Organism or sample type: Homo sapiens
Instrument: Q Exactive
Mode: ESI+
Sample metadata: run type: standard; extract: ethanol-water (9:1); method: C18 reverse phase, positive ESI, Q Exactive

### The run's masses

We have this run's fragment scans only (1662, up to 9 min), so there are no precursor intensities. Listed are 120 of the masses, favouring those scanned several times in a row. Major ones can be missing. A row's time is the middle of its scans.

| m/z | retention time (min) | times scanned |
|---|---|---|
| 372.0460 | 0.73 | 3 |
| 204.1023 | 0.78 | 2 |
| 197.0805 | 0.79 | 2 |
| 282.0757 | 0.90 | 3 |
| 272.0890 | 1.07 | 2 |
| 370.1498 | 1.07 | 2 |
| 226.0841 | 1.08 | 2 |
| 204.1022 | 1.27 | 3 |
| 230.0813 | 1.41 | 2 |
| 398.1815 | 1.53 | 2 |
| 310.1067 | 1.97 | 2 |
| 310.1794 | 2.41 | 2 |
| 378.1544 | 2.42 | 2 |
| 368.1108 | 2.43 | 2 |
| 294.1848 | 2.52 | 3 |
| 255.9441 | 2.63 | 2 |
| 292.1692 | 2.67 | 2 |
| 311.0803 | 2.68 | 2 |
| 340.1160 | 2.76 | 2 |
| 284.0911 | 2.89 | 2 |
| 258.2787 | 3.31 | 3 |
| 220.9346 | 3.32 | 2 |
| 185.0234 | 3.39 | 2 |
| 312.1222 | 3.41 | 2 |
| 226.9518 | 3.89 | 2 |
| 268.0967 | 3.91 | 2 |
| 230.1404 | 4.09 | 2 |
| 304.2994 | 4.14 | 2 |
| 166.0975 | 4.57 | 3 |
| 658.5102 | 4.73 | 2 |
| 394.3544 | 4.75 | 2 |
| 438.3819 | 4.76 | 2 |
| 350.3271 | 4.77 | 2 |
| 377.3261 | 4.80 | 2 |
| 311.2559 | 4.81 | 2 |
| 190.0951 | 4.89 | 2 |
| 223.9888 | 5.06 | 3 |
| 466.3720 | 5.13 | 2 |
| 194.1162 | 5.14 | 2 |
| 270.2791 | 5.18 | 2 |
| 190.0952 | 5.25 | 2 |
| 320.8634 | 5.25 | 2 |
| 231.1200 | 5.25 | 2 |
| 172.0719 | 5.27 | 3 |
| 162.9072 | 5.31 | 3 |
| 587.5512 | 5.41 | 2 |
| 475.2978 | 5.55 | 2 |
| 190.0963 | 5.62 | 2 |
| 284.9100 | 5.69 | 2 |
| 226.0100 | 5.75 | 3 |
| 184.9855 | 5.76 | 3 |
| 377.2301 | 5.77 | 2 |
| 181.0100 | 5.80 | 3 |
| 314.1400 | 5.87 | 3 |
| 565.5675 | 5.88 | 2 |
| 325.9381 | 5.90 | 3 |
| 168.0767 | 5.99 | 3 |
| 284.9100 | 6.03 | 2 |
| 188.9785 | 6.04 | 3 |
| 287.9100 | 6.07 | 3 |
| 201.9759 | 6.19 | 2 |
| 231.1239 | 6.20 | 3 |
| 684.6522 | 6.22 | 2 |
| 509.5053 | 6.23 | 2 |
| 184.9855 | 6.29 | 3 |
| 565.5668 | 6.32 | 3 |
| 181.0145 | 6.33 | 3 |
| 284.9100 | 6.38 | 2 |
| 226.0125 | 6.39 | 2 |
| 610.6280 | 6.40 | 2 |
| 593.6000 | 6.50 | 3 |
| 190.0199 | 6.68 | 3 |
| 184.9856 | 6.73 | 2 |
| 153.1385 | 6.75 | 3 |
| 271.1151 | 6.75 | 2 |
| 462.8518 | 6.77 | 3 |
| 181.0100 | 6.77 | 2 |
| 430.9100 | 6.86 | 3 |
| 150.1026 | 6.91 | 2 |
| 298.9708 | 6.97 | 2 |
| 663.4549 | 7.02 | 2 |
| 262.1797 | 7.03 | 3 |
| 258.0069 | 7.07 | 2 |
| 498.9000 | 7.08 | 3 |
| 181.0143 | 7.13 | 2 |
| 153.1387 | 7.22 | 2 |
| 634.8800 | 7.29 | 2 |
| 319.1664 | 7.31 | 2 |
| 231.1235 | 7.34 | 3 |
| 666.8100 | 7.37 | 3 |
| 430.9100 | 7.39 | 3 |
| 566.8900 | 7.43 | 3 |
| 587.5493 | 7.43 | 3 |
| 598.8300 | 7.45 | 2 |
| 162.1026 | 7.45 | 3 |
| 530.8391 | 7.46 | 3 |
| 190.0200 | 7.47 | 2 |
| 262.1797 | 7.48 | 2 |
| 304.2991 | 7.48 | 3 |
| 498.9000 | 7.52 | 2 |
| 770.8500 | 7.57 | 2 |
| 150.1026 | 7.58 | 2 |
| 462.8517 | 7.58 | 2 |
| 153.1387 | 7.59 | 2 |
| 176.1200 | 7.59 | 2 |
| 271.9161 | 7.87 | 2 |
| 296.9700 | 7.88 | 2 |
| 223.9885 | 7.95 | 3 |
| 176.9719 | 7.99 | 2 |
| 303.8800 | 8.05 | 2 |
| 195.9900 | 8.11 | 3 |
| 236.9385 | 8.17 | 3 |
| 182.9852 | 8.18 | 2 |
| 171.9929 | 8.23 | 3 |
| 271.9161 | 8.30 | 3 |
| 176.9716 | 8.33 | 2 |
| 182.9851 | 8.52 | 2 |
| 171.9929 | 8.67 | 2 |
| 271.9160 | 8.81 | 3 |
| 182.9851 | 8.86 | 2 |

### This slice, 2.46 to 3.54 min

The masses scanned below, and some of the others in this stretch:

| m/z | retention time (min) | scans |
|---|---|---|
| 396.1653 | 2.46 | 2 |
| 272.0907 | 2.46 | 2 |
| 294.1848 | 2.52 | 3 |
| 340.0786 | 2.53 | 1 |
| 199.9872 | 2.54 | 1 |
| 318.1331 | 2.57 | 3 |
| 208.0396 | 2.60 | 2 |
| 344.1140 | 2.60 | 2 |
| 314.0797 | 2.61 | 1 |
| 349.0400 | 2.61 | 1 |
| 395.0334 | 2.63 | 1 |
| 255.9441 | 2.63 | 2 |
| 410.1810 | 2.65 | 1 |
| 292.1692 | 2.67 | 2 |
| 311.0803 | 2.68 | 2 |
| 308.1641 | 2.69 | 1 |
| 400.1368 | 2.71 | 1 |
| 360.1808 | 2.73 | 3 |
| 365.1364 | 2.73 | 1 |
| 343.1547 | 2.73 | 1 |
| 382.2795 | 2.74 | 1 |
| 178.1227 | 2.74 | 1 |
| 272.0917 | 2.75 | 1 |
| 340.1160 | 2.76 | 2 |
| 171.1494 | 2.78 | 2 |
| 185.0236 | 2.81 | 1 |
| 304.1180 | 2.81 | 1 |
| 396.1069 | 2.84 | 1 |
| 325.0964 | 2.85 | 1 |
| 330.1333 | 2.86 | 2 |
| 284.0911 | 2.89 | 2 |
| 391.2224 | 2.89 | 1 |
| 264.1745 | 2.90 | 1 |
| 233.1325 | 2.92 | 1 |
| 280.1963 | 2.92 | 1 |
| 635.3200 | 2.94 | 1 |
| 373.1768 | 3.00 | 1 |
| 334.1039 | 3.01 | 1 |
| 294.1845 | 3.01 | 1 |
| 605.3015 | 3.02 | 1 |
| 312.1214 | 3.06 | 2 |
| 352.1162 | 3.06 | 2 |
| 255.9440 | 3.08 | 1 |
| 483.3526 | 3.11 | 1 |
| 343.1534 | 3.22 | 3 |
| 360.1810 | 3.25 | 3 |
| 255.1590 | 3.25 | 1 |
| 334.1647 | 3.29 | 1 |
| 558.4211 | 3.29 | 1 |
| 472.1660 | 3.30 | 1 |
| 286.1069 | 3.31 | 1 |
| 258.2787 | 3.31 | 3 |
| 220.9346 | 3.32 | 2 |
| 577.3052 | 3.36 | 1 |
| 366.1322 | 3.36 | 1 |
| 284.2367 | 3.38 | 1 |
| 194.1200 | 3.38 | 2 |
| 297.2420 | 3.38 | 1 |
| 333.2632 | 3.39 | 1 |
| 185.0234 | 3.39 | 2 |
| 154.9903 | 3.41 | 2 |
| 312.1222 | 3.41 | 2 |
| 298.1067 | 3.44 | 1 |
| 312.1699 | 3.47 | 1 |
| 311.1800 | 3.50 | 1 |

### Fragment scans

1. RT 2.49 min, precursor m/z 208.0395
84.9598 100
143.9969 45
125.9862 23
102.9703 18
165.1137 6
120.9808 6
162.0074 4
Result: Probably not a sample metabolite as such: calcium adduct ion, CaC7H10N3O2+. (p = 0.80)

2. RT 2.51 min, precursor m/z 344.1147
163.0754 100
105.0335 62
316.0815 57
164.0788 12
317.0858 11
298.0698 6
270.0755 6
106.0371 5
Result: Ion formula probably C18H18NO6+. A better scan would help confirm this. (p = 0.73).
Assigned peaks: 105.0335 C7H5O+; 163.0754 C10H11O2+; 270.0755 C15H12NO4+ (C3H6O2 lost); 298.0698 C16H12NO5+ (C2H6O lost); 316.0815 C16H14NO6+ (C2H4 lost)

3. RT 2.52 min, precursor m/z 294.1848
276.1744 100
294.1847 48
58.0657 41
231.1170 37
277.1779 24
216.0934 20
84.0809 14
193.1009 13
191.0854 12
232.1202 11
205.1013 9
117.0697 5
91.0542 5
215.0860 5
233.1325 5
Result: Likely E-10-Hydroxyamitriptyline, CN(C)CCC=C1c2ccccc2CC(O)c2ccccc21 (C20H23NO, [M+H]+). (p = 0.73). Likely class: Dibenzocycloheptenes.
Assigned peaks: 58.0657 C3H8N+ dimethyliminium; 84.0809 C5H10N+; 91.0542 C7H7+ benzyl/tropylium; 117.0697 C9H9+; 191.0854 C15H11+; 193.1009 C15H13+; 205.1013 C16H13+ (C4H11NO lost); 216.0934 C17H12+•; 231.1170 C18H15+; 233.1325 C18H17+ (C2H7NO lost); 276.1744 C20H22N+ (H2O lost); 294.1847 precursor
Ranked candidates for C20H23NO [M+H]+: 0.73 E-10-Hydroxyamitriptyline, CN(C)CCC=C1c2ccccc2CC(O)c2ccccc21; 0.05 CN(C)CCCC1(O)c2ccccc2C=Cc2ccccc21; 0.22 not listed

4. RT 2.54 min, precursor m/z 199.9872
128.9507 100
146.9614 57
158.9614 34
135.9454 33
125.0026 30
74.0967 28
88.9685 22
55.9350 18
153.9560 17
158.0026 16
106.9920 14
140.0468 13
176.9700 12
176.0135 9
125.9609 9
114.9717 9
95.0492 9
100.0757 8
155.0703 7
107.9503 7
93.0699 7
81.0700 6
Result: Likely inorganic or metal-containing ion. (p = 0.80)

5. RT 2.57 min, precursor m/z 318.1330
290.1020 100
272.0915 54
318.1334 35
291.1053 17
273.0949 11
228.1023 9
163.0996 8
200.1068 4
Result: C17H20NO5+; most likely C17H19NO5 as [M+H]+. No structure assigned. (p = 0.88).
Assigned peaks: 200.1068 C13H14NO+; 228.1023 C14H14NO2+ (C3H6O3 lost); 272.0915 C15H14NO4+ (C2H6O lost); 290.1020 C15H16NO5+ (C2H4 lost); 318.1334 precursor

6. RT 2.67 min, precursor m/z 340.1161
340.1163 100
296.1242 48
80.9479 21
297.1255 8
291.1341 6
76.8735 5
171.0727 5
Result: Ion formula probably C17H19NNaO5+. Another ion of the same compound would help confirm this.

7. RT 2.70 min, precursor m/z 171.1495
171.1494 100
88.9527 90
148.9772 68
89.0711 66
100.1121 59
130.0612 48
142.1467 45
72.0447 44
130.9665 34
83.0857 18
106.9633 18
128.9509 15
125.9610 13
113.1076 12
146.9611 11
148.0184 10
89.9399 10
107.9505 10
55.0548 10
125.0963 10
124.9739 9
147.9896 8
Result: C9H19N2O+; most likely C9H18N2O as [M+H]+. No structure assigned.

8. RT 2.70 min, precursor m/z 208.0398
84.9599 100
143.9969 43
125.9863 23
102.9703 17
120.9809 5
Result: Probably not a sample metabolite as such: calcium adduct ion, CaC7H10N3O2+. (p = 0.80)

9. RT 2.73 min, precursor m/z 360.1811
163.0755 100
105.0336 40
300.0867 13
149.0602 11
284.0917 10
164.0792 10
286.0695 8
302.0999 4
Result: C20H26NO5+; most likely C20H22O5 as [M+NH4]+. No structure assigned. (p = 0.88). Likely class: Benzene and substituted derivatives. A better scan would help confirm this.
Assigned peaks: 105.0336 C7H5O+; 149.0602 C9H9O2+; 163.0755 C10H11O2+
Ranked candidates for C20H22O5 [M+NH4]+: 0.27 Di(propylene glycol) dibenzoate, CC(COCC(C)OC(=O)c1ccccc1)OC(=O)c1ccccc1; 0.11 2-(2-benzoyloxypropoxy)propyl benzoate, CC(COC(=O)c1ccccc1)OCC(C)OC(=O)c1ccccc1; 0.07 3-(3-benzoyloxypropoxy)propyl benzoate, O=C(OCCCOCCCOC(=O)c1ccccc1)c1ccccc1; 0.06 2-(1-benzoyloxypropan-2-yloxy)propyl benzoate, CC(COC(=O)c1ccccc1)OC(C)COC(=O)c1ccccc1; 0.49 not listed

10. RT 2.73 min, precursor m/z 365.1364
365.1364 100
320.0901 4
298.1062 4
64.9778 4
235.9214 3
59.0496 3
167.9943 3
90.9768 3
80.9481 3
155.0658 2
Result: Ion formula probably C20H22NaO5+. A better scan would help confirm this.

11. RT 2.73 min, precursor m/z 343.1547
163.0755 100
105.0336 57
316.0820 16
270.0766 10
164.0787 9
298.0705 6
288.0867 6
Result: [M+H]+ of C20H22O5; best candidate, uncertain: Di(propylene glycol) dibenzoate, CC(COCC(C)OC(=O)c1ccccc1)OC(=O)c1ccccc1. (p = 0.60). Likely class: Benzene and substituted derivatives.
Assigned peaks: 105.0336 C7H5O+; 163.0755 C10H11O2+
Ranked candidates for C20H22O5 [M+H]+: 0.60 Di(propylene glycol) dibenzoate, CC(COCC(C)OC(=O)c1ccccc1)OC(=O)c1ccccc1; 0.11 2-(2-benzoyloxypropoxy)propyl benzoate, CC(COC(=O)c1ccccc1)OCC(C)OC(=O)c1ccccc1; 0.10 3-(3-benzoyloxypropoxy)propyl benzoate, O=C(OCCCOCCCOC(=O)c1ccccc1)c1ccccc1; 0.09 2-(1-benzoyloxypropan-2-yloxy)propyl benzoate, CC(COC(=O)c1ccccc1)OC(C)COC(=O)c1ccccc1; 0.10 not listed

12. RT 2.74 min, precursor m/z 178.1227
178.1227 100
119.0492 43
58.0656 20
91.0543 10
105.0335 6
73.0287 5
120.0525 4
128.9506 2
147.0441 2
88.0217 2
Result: C11H16NO+; most likely C11H16NO as [M]+. No structure assigned. (p = 0.83).
Assigned peaks: 58.0656 C3H8N+; 91.0543 C7H7+ (C4H9NO lost); 105.0335 C7H5O+ (C4H11N lost); 119.0492 C8H7O+ (C3H9N lost); 178.1227 precursor
Ranked candidates for C11H16NO [M]+: 0.52 trimethyl(phenacyl)azanium, C[N+](C)(C)CC(=O)c1ccccc1; 0.48 not listed

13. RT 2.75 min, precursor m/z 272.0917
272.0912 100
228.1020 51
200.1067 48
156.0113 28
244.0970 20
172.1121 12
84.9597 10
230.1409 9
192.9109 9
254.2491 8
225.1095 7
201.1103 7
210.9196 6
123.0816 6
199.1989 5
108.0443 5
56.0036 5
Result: Ion formula probably C15H14NO4+. (p = 0.53).
Assigned peaks: 108.0443 C6H6NO+; 172.1121 C12H14N+ (C3O4 lost); 200.1067 C13H14NO+ (C2O3 lost); 228.1020 C14H14NO2+ (CO2 lost); 244.0970 C14H14NO3+ (CO lost); 272.0912 precursor

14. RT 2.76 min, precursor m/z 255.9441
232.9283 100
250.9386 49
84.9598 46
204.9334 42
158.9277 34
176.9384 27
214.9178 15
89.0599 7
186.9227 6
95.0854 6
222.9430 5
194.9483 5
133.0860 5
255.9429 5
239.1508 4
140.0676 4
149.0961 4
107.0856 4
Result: Likely inorganic or metal-containing ion. (p = 0.80)

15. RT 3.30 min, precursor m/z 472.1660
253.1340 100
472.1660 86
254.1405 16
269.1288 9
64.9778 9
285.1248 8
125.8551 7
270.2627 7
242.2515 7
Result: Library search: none. Tentative formulas, best first: C30H22N3O3+ 0.09.

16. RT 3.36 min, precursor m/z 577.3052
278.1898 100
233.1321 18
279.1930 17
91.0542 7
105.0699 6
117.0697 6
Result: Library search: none. Formula: undetermined. By mass alone: 117.0697 C9H9+, 105.0699 C8H9+, 91.0542 C7H7+.

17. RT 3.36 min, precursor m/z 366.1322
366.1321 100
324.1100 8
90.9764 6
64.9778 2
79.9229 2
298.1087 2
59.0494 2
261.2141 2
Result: The ion is C19H21NNaO5+. Another ion of the same compound would help confirm this.

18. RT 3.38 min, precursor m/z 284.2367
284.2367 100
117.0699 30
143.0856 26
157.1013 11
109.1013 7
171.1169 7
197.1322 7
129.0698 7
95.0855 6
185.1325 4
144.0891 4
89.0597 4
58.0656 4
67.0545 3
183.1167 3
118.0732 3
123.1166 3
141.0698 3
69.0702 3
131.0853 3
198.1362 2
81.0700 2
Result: C20H30N+; most likely C20H29N as [M+H]+. No structure assigned. (p = 0.90).
Assigned peaks: 58.0656 C3H8N+; 67.0545 C5H7+; 69.0702 C5H9+; 81.0700 C6H9+; 95.0855 C7H11+; 109.1013 C8H13+; 117.0699 C9H9+; 123.1166 C9H15+; 129.0698 C10H9+; 131.0853 C10H11+; 141.0698 C11H9+; 143.0856 C11H11+; 157.1013 C12H13+; 171.1169 C13H15+; 183.1167 C14H15+; 185.1325 C14H17+ (C6H13N lost); 197.1322 C15H17+ (C5H13N lost); 284.2367 precursor
Ranked candidates for C20H29N [M+H]+: 0.28 CN(C)CCC=C1c2ccccc2CCC2CCCCC12; 0.72 not listed

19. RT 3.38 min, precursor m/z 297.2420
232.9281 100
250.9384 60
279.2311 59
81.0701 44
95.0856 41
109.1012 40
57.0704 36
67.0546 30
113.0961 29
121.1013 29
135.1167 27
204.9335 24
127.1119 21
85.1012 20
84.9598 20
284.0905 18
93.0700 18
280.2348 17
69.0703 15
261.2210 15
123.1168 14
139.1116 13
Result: The ion is C18H33O3+. (p = 0.97).
Assigned peaks: 57.0704 C4H9+; 67.0546 C5H7+; 69.0703 C5H9+; 81.0701 C6H9+; 85.1012 C6H13+; 93.0700 C7H9+; 95.0856 C7H11+; 109.1012 C8H13+; 113.0961 C7H13O+; 121.1013 C9H13+; 123.1168 C9H15+; 127.1119 C8H15O+; 135.1167 C10H15+; 139.1116 C9H15O+; 261.2210 C18H29O+ (2 H2O lost); 279.2311 C18H31O2+ (H2O lost)

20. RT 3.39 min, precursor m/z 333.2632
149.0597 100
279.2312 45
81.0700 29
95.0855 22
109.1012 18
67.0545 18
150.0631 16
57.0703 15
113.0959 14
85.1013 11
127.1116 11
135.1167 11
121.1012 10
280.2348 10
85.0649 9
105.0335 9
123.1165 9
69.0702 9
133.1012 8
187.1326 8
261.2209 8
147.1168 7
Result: The ion is C18H37O5+. (p = 1.00).
Assigned peaks: 57.0703 C4H9+; 67.0545 C5H7+; 69.0702 C5H9+; 81.0700 C6H9+; 85.0649 C5H9O+; 85.1013 C6H13+; 95.0855 C7H11+; 105.0335 C7H5O+; 109.1012 C8H13+; 113.0959 C7H13O+; 121.1012 C9H13+; 123.1165 C9H15+; 127.1116 C8H15O+; 133.1012 C10H13+; 135.1167 C10H15+; 147.1168 C11H15+; 187.1326 C10H19O3+; 261.2209 C18H29O+; 279.2312 C18H31O2+ (3 H2O lost)

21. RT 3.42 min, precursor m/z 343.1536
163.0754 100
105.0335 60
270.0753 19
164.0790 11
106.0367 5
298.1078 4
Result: [M+H]+ of C20H22O5; best candidate, uncertain: Di(propylene glycol) dibenzoate, CC(COCC(C)OC(=O)c1ccccc1)OC(=O)c1ccccc1. (p = 0.60).
Assigned peaks: 105.0335 C7H5O+; 163.0754 C10H11O2+
Ranked candidates for C20H22O5 [M+H]+: 0.60 Di(propylene glycol) dibenzoate, CC(COCC(C)OC(=O)c1ccccc1)OC(=O)c1ccccc1; 0.11 2-(2-benzoyloxypropoxy)propyl benzoate, CC(COC(=O)c1ccccc1)OCC(C)OC(=O)c1ccccc1; 0.10 3-(3-benzoyloxypropoxy)propyl benzoate, O=C(OCCCOCCCOC(=O)c1ccccc1)c1ccccc1; 0.09 2-(1-benzoyloxypropan-2-yloxy)propyl benzoate, CC(COC(=O)c1ccccc1)OC(C)COC(=O)c1ccccc1; 0.10 not listed

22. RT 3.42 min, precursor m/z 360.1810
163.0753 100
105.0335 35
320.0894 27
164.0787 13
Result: Ion formula probably C20H26NO5+. A better scan would help confirm this. (p = 0.89).
Assigned peaks: 105.0335 C7H5O+; 163.0753 C10H11O2+

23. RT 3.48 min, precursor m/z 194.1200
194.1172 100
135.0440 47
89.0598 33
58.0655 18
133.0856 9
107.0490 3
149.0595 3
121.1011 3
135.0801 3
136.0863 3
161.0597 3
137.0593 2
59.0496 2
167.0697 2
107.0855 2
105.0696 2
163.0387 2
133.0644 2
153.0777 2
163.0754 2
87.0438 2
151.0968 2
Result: C11H16NO2+; most likely C11H15NO2 as [M+H]+. No structure assigned. (p = 0.77).
Assigned peaks: 58.0655 C3H8N+; 59.0496 C3H7O+; 87.0438 C4H7O2+; 105.0696 C8H9+ (C3H7NO2 lost); 107.0490 C7H7O+ (C4H9NO lost); 107.0855 C8H11+ (C3H5NO2 lost); 121.1011 C9H13+ (C2H3NO2 lost); 133.0644 C9H9O+ (C2H7NO lost); 135.0440 C8H7O2+ (C3H9N lost); 135.0801 C9H11O+ (C2H5NO lost); 137.0593 C8H9O2+ (C3H7N lost); 149.0595 C9H9O2+ (C2H7N lost); 163.0754 C10H11O2+ (CH5N lost); 194.1172 precursor
Ranked candidates for C11H15NO2 [M+H]+: 0.20 Butyl 4-aminobenzoate, CCCCOC(=O)c1ccc(N)cc1; 0.04 pentyl pyridine-4-carboxylate, CCCCCOC(=O)c1ccncc1; 0.76 not listed

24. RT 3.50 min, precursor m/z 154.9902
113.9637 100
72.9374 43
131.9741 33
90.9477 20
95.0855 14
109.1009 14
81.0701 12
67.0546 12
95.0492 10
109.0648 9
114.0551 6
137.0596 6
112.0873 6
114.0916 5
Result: Probably not a sample metabolite as such: iron adduct ion, FeC4H7N2O+. (p = 0.96)

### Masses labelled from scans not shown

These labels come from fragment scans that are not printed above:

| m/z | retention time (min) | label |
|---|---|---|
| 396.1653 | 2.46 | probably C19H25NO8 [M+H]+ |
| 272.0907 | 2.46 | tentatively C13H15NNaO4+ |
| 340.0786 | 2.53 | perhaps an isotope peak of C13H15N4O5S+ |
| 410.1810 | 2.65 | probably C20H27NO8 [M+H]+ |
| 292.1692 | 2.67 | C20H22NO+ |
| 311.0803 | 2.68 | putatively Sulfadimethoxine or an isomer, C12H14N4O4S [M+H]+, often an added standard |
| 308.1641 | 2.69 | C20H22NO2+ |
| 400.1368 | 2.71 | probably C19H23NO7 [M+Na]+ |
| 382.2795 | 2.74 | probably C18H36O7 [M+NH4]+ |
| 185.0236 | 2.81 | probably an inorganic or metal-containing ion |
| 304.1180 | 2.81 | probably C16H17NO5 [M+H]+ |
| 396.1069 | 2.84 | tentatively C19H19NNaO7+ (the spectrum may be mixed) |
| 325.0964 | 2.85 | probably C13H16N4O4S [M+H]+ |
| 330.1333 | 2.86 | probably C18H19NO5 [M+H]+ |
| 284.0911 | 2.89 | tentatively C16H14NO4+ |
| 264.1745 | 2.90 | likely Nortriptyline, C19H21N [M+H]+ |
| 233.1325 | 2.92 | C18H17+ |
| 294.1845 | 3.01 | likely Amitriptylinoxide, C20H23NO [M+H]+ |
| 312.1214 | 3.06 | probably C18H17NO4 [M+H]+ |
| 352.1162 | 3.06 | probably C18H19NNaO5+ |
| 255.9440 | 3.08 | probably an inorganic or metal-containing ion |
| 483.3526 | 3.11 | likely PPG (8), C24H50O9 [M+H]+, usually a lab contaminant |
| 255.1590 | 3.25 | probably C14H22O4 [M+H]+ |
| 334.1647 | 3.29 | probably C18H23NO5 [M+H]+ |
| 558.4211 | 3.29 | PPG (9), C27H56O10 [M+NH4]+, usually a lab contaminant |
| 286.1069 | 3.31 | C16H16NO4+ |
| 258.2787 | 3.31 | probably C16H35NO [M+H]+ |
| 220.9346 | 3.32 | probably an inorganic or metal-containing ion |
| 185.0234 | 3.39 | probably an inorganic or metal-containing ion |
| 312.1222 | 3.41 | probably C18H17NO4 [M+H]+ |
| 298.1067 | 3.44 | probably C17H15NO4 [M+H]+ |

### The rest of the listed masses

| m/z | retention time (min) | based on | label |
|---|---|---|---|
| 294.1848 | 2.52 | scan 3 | likely E-10-Hydroxyamitriptyline, C20H23NO [M+H]+ |
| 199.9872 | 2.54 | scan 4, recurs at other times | probably an inorganic or metal-containing ion (perhaps background, or a peak's tail) |
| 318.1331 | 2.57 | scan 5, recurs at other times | probably C17H19NO5 [M+H]+ (perhaps background, or a peak's tail) |
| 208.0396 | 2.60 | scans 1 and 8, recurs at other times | probably a calcium adduct ion (perhaps background, or a peak's tail) |
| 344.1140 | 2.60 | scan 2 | tentatively C18H18NO6+ |
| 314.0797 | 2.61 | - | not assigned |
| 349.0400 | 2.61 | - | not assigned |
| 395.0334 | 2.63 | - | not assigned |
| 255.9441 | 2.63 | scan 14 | probably an inorganic or metal-containing ion |
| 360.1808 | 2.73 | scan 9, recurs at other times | probably C20H22O5 [M+NH4]+ (perhaps background, or a peak's tail) |
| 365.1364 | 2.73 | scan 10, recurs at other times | tentatively C20H22NaO5+ (perhaps background, or a peak's tail) |
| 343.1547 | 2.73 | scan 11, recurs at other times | tentatively Di(propylene glycol) dibenzoate, C20H22O5 [M+H]+, usually a lab contaminant (perhaps background, or a peak's tail) |
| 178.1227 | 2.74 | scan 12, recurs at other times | probably C11H16NO [M]+ (perhaps background, or a peak's tail) |
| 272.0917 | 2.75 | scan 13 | tentatively C15H14NO4+ |
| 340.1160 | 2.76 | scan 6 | tentatively C17H19NNaO5+ |
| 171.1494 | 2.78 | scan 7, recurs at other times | probably C9H18N2O [M+H]+ (perhaps background, or a peak's tail) |
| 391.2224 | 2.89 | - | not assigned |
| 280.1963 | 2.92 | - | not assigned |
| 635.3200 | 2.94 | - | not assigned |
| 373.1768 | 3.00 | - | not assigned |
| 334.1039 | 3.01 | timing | probably [M+Na]+ of the molecule that gives 312.1214 (C18H17NO4) |
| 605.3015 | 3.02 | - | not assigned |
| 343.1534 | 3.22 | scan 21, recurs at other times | tentatively Di(propylene glycol) dibenzoate, C20H22O5 [M+H]+, usually a lab contaminant (perhaps background, or a peak's tail) |
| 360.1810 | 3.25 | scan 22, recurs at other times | tentatively C20H26NO5+ (perhaps background, or a peak's tail) |
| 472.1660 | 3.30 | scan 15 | not assigned |
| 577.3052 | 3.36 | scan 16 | not assigned |
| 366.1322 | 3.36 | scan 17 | probably C19H21NNaO5+ |
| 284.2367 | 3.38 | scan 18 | probably C20H29N [M+H]+ |
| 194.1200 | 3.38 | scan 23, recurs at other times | probably C11H15NO2 [M+H]+ (perhaps background, or a peak's tail) |
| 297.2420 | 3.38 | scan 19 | C18H33O3+ |
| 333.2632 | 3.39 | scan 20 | C18H37O5+ |
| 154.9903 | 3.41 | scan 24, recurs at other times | probably an iron adduct ion (perhaps background, or a peak's tail) |
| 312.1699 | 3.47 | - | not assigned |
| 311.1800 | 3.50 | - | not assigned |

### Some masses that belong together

- At 3.06 min, 2 masses probably come from one molecule, C18H17NO4: 312.1214 [M+H]+ and 334.1039 [M+Na]+.